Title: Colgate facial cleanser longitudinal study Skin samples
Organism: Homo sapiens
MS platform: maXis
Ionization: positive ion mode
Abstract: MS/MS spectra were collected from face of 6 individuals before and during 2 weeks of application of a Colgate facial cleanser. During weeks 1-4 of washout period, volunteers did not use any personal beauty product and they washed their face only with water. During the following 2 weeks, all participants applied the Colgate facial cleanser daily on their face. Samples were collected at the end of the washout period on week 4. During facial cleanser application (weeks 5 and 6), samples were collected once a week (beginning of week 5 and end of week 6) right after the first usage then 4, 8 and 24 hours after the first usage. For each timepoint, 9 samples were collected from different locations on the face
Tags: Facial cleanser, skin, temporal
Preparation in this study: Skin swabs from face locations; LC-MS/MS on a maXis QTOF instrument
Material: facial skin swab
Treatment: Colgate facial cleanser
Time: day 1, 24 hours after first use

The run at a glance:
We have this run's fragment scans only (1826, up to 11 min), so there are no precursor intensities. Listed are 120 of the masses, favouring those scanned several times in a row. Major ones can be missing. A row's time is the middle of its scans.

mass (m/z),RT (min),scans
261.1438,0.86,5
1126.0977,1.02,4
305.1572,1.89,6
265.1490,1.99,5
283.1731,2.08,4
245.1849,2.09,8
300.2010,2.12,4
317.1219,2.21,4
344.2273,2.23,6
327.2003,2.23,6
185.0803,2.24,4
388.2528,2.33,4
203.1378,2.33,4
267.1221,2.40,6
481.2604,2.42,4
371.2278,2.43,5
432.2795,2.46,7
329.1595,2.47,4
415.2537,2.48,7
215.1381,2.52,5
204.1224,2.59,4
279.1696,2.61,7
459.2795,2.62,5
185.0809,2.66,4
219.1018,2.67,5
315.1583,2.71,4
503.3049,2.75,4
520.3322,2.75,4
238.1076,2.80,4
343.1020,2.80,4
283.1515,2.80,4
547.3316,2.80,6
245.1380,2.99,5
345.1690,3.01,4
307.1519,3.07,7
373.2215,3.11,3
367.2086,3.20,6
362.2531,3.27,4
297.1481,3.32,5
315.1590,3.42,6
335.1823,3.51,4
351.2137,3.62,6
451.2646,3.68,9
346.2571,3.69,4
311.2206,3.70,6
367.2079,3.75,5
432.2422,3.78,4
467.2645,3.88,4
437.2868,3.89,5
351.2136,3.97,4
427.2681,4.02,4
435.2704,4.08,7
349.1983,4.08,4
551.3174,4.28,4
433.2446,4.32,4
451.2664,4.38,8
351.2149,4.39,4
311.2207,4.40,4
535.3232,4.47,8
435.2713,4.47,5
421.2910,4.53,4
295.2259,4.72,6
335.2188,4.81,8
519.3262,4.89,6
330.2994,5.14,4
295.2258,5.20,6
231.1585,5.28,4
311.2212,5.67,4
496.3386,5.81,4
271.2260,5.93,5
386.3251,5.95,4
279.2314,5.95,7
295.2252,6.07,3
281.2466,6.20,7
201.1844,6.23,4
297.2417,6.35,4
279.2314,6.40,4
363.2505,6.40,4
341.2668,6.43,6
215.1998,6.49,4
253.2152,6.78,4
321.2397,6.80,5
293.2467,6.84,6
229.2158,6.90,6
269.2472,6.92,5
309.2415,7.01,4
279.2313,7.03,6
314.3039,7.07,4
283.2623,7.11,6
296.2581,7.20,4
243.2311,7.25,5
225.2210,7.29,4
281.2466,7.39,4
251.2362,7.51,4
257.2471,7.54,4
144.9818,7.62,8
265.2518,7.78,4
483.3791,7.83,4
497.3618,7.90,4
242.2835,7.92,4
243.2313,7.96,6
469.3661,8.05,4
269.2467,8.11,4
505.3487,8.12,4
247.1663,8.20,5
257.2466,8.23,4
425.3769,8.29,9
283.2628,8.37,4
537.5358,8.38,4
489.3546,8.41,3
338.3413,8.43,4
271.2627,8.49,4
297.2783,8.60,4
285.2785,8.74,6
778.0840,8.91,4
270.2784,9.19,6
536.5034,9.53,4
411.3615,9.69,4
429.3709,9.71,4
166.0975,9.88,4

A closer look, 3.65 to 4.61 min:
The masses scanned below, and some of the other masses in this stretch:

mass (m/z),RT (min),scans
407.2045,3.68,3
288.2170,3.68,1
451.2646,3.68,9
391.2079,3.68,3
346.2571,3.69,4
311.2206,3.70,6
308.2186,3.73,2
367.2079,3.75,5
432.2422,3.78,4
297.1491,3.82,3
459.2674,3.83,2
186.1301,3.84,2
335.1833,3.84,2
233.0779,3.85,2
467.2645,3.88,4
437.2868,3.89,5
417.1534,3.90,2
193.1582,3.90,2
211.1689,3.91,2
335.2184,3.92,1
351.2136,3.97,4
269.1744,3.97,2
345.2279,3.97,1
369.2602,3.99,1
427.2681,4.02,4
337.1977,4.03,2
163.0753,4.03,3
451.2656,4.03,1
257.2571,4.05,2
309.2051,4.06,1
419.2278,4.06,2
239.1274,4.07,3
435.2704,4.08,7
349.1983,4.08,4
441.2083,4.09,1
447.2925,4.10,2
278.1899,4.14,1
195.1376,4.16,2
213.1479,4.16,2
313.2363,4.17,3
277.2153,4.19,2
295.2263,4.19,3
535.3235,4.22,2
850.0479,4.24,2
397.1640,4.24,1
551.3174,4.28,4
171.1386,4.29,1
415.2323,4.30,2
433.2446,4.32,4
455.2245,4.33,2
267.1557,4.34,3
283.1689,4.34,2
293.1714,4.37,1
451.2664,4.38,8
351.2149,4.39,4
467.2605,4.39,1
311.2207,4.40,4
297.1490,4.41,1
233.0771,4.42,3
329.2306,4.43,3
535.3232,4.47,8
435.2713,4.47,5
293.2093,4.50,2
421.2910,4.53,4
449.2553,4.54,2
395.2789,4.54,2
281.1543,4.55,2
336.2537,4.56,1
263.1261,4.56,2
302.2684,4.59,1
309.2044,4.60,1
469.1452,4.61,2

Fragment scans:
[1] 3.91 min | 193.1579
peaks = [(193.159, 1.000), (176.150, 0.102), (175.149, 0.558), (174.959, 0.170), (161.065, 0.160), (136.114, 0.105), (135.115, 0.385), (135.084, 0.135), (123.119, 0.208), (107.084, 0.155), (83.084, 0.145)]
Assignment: Assigned product ions: 175.149 C13H19+, 107.084 C8H11+, 83.084 C6H11+. Likely formula C13H20O ([M+H]+, ion C13H21O+).

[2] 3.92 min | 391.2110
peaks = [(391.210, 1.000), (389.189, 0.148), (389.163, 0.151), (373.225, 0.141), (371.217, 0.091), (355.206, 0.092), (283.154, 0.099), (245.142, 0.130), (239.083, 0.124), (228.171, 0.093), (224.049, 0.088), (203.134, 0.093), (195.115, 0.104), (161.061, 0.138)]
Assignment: Tentative composition C22H31O6+. This scan alone may not settle the call.

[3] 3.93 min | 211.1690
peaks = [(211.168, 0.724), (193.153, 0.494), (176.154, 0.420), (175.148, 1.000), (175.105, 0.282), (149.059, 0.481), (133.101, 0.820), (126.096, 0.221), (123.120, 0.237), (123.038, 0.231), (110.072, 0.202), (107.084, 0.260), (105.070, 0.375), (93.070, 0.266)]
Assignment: Precursor loses 2 H2O to 175.148. Assigned ions: 175.148 C13H19+, 133.101 C10H13+, 105.070 C8H9+, 93.070 C7H9+. Likely formula C13H22O2 ([M+H]+, ion C13H23O2+).

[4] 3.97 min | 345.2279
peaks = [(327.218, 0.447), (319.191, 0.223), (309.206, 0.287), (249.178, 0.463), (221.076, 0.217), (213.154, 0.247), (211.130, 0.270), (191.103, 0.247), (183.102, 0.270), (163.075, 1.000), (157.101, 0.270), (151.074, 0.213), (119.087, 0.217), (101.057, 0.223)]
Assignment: Precursor loses H2O to 327.218, 2 H2O to 309.206. Small ions: 157.101 C12H13+. No confident formula. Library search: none.

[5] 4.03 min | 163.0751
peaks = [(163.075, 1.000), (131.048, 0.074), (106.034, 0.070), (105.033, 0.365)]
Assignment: Precursor loses CH4O to 131.048. Fragment formulas: 131.048 C9H7O+, 105.033 C7H5O+. Tentative composition C10H11O2+. May be an in-source fragment. (p = 0.78)

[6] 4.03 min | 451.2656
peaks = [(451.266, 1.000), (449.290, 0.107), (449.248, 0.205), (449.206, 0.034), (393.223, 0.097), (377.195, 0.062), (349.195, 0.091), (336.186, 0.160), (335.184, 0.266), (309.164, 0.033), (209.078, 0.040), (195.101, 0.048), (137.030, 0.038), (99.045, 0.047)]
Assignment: Fragment formulas: 377.195 C19H30NaO6+, 335.184 C17H28NaO5+. Tentative composition C23H40NaO7+.

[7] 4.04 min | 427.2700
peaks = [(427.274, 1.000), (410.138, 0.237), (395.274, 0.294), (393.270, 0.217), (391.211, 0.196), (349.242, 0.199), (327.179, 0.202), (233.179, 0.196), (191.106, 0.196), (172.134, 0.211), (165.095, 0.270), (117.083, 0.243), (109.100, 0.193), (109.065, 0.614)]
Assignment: Small ions: 172.134 C9H18NO2+. No confident formula. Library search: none.

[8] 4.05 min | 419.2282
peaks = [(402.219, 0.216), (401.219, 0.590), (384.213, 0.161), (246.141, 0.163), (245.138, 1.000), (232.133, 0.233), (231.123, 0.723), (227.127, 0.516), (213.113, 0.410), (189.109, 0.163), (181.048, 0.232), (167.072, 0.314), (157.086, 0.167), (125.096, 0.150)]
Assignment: Precursor loses H2O to 401.219. Tentative composition C20H35O9+.

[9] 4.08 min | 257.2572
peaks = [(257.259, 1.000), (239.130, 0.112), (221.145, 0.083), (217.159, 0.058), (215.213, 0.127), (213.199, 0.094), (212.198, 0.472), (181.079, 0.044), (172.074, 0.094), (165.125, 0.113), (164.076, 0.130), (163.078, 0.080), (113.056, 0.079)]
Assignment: Ion formula C15H33N2O+; adduct and structure open. This scan alone may not settle the call.

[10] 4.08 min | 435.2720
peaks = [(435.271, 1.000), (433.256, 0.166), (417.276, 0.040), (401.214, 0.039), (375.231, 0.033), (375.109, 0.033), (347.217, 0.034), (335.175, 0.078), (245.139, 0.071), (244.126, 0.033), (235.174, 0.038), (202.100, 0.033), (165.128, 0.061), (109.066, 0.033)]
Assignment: Small ions: 165.128 C11H17O+. No confident formula. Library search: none.

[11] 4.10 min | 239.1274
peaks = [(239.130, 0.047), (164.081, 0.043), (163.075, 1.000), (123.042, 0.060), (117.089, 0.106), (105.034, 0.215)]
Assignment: Likely formula C13H18O4 ([M+H]+, ion C13H19O4+). (p = 0.90). Class: Benzene and substituted derivatives. This scan alone may not settle the call.
Candidates for C13H18O4 [M+H]+, with the chance of each:
1-(2-hydroxypropoxy)propan-2-yl benzoate, CC(O)COCC(C)OC(=O)c1ccccc1 (0.16)
1-(1-hydroxypropan-2-yloxy)propan-2-yl benzoate, CC(CO)OCC(C)OC(=O)c1ccccc1 (0.05)
2-(2-hydroxypropoxy)propyl benzoate, CC(O)COC(C)COC(=O)c1ccccc1 (0.03)
3-(3-hydroxypropoxy)propyl benzoate, O=C(OCCCOCCCO)c1ccccc1 (0.03)
other (0.73)

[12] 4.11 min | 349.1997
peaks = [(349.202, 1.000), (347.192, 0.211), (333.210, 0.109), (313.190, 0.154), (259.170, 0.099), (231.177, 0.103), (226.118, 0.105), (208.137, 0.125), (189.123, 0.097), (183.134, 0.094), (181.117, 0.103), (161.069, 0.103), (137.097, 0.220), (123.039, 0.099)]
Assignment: Assigned ions: 259.170 C17H23O2+, 137.097 C9H13O+. Tentative composition C20H29O5+.

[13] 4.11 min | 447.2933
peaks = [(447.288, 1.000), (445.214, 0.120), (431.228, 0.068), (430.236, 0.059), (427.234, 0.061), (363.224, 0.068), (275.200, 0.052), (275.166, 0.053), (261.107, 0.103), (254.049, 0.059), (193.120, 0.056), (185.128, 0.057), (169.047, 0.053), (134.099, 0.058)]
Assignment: Tentative composition C21H44NaO8+. Another ion of the same compound would help confirm this.

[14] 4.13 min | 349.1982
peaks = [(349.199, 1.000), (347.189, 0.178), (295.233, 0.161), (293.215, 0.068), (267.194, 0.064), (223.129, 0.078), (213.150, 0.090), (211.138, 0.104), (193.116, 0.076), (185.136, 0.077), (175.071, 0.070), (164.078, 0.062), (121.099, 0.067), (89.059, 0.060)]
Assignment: Tentative composition C20H29O5+. This scan alone may not settle the call.

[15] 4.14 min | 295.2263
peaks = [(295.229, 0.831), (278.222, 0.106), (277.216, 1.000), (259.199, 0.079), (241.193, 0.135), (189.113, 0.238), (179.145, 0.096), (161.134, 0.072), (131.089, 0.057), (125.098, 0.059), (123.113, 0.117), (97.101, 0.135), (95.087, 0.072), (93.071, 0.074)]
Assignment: Precursor loses H2O to 277.216. Ranked ion formulas (unconfirmed): C18H31O3+ 0.90. If right, neutral C18H30O3, [M+H]+. If C18H31O3+: fragment formulas: 277.216 C18H29O2+, 97.101 C7H13+, 93.071 C7H9+. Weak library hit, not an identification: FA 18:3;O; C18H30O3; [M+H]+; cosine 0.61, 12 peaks.

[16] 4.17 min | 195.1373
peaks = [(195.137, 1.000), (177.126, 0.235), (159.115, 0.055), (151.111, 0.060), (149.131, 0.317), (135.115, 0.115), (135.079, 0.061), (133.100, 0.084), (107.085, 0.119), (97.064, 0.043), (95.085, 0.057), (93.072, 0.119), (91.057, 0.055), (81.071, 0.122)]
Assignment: Precursor loses H2O to 177.126, 2 H2O to 159.115, C2H4O2 to 135.115. Peaks explained: 177.126 C12H17O+, 107.085 C8H11+, 81.071 C6H9+. Ion formula C12H19O2+; adduct and structure open. (p = 1.00)

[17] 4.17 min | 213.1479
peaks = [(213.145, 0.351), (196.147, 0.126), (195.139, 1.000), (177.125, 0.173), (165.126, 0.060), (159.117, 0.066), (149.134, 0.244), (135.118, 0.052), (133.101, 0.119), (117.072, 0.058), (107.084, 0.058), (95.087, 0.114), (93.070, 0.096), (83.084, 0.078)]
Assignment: Precursor loses H2O to 195.139. Likely formula C12H20O3 ([M+H]+, ion C12H21O3+). This scan alone may not settle the call. (p = 0.92)

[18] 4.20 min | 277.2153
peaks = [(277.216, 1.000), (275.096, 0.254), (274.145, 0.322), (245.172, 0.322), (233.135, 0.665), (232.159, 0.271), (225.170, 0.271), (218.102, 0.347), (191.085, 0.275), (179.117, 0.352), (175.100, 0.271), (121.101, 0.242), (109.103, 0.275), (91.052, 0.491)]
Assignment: Tentative composition C18H29O2+. This scan alone may not settle the call. Some main peaks are unassigned, so the spectrum may be mixed.

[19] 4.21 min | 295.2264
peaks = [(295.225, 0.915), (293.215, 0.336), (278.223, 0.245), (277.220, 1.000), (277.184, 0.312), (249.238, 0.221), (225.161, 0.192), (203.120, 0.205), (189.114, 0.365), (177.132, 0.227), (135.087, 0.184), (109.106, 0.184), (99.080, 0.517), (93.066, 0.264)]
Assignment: Tentative composition C18H31O3+. Some main peaks are unassigned, so the spectrum may be mixed.

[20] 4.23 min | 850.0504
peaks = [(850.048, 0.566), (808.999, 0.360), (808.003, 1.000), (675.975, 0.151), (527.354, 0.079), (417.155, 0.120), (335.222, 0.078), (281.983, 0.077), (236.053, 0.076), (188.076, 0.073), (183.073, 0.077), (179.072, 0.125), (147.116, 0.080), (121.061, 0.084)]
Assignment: Precursor loses C3H6 to 808.003. Small ions: 147.116 C11H15+. No confident formula. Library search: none.

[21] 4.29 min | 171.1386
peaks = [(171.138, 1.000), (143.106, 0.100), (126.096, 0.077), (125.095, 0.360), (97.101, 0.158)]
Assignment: Assigned product ions: 143.106 C8H15O2+, 125.095 C8H13O+, 97.101 C7H13+. Likely formula C10H18O2 ([M+H]+, ion C10H19O2+). (p = 0.94)

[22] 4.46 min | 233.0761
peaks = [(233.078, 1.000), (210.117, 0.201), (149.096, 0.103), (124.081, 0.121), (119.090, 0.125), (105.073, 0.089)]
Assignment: Tentative composition C11H14NaO4+. This scan alone may not settle the call.

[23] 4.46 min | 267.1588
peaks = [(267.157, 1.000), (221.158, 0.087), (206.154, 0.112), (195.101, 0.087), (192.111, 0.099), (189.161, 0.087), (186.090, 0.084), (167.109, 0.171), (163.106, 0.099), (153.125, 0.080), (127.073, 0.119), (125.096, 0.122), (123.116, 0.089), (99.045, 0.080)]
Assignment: Fragment formulas: 125.096 C8H13O+, 123.116 C9H15+. Tentative composition C15H23O4+.

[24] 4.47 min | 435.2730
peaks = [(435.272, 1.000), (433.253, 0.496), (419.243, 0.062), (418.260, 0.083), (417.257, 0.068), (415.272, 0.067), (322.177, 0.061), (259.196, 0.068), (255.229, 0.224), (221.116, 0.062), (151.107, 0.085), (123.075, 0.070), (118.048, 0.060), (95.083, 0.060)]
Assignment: Tentative composition C25H39O6+.

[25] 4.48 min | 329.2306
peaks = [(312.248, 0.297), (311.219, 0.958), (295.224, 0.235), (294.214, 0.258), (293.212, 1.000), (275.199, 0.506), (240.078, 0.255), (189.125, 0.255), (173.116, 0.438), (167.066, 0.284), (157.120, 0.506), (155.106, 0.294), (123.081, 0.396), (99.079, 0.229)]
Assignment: Precursor loses H2O to 311.219, 3 H2O to 275.199. Assigned product ions: 311.219 C18H31O4+, 293.212 C18H29O3+. Tentative composition C18H33O5+. Some main peaks are unassigned, so the spectrum may be mixed.

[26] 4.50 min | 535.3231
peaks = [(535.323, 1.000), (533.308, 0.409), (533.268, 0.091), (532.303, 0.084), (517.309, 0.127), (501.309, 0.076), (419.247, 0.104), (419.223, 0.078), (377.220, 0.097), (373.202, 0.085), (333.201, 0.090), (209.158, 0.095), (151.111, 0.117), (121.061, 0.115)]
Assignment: Fragment formulas: 517.309 C28H46NaO7+, 151.111 C10H15O+. Tentative composition C28H48NaO8+.

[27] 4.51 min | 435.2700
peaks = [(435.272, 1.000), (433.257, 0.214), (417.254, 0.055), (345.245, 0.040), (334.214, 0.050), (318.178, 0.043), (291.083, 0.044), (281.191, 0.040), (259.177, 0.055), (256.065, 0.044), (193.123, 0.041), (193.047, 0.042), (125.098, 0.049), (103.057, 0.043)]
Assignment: Tentative composition C25H39O6+. This scan alone may not settle the call.

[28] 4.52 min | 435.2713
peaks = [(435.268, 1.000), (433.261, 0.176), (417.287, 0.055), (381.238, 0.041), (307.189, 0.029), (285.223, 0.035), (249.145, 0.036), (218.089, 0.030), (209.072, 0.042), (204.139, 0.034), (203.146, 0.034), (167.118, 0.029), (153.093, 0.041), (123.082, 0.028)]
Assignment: Precursor loses 3 H2O to 381.238. No confident formula. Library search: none.

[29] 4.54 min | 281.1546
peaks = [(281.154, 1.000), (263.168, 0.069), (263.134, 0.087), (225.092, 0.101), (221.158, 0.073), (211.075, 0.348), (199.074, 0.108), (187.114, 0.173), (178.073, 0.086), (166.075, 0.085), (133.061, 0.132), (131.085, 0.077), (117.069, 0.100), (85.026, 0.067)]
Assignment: Precursor loses C4H8 to 225.092. Tentative composition C19H21O2+. This scan alone may not settle the call.

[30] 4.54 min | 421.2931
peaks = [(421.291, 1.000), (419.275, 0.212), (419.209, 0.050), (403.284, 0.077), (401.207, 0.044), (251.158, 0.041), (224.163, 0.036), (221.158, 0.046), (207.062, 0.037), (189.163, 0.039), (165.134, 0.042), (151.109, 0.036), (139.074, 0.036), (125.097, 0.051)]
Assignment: Precursor loses H2O to 403.284. Small ions: 125.097 C8H13O+. No confident formula. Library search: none.

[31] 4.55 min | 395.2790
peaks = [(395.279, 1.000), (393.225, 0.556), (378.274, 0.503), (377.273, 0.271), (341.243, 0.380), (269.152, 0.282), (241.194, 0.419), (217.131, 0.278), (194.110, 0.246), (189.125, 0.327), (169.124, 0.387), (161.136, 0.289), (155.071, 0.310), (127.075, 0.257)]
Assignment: Fragments: 155.071 C8H11O3+, 127.075 C7H11O2+. Tentative composition C23H39O5+.

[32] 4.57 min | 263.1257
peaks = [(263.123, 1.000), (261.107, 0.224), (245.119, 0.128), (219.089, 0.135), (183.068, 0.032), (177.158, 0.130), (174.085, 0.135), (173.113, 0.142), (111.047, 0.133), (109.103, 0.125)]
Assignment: Tentative composition C13H20NaO4+. This scan alone may not settle the call.

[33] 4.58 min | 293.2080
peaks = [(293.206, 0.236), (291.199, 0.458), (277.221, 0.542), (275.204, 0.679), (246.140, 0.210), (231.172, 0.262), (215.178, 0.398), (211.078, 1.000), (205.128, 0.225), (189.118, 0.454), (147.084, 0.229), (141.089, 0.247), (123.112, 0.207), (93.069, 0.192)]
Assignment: Tentative composition C18H29O3+. This scan alone may not settle the call. Some main peaks are unassigned, so the spectrum may be mixed.

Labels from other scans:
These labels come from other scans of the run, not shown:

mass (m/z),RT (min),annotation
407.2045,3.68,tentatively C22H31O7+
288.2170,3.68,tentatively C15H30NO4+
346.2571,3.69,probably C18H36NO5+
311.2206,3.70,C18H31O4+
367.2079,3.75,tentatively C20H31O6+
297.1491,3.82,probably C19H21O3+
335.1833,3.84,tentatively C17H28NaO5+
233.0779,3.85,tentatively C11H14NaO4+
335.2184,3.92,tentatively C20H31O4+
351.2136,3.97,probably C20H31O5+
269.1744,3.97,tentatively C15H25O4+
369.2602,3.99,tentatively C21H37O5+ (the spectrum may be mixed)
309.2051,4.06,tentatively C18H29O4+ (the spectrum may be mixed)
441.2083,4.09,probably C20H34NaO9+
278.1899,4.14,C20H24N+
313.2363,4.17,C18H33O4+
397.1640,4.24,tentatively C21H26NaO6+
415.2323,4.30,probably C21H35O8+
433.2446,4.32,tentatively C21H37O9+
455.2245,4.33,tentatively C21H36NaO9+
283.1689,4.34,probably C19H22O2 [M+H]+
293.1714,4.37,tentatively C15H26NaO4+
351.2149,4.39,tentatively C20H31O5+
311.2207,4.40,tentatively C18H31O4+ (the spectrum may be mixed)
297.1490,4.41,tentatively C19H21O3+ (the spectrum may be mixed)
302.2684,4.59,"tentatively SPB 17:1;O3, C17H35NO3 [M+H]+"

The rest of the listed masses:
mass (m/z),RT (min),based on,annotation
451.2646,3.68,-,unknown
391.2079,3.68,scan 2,tentatively C22H31O6+
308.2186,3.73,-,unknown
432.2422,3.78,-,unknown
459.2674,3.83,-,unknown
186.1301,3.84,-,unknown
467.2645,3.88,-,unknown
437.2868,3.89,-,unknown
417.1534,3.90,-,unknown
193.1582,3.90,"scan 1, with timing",probably [M+H-H2O]+ of the molecule that gives 211.1689 (C13H22O2)
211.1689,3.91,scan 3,probably C13H22O2 [M+H]+
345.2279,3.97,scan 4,unknown
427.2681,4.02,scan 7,unknown
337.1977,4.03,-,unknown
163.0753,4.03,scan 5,tentatively C10H11O2+
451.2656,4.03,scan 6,tentatively C23H40NaO7+
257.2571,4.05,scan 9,probably C15H33N2O+
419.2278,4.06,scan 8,tentatively C20H35O9+
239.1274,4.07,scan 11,probably C13H18O4 [M+H]+
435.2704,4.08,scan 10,unknown
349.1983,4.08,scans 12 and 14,tentatively C20H29O5+
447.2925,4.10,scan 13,tentatively C21H44NaO8+
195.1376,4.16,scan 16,C12H19O2+
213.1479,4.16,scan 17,probably C12H20O3 [M+H]+
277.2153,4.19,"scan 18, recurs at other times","tentatively C18H29O2+ (the spectrum may be mixed) (perhaps background, or a peak's tail)"
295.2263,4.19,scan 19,tentatively C18H31O3+ (the spectrum may be mixed)
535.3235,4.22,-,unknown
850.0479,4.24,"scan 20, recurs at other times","unknown (perhaps background, or a peak's tail)"
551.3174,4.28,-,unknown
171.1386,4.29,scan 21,probably C10H18O2 [M+H]+
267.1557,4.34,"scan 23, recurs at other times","tentatively C15H23O4+ (perhaps background, or a peak's tail)"
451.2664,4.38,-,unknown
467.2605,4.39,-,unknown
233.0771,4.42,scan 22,tentatively C11H14NaO4+
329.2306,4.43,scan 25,tentatively C18H33O5+ (the spectrum may be mixed)
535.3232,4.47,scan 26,tentatively C28H48NaO8+
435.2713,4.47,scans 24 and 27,tentatively C25H39O6+
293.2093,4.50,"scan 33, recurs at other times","tentatively C18H29O3+ (the spectrum may be mixed) (perhaps background, or a peak's tail)"
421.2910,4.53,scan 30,unknown
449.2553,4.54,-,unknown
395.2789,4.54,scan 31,tentatively C23H39O5+
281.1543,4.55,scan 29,tentatively C19H21O2+
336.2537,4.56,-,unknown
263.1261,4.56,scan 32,tentatively C13H20NaO4+
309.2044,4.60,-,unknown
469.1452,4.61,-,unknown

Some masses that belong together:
- At 3.91 min, 2 masses probably come from one molecule, C13H22O2: 211.1689 [M+H]+ and 193.1582 [M+H-H2O]+.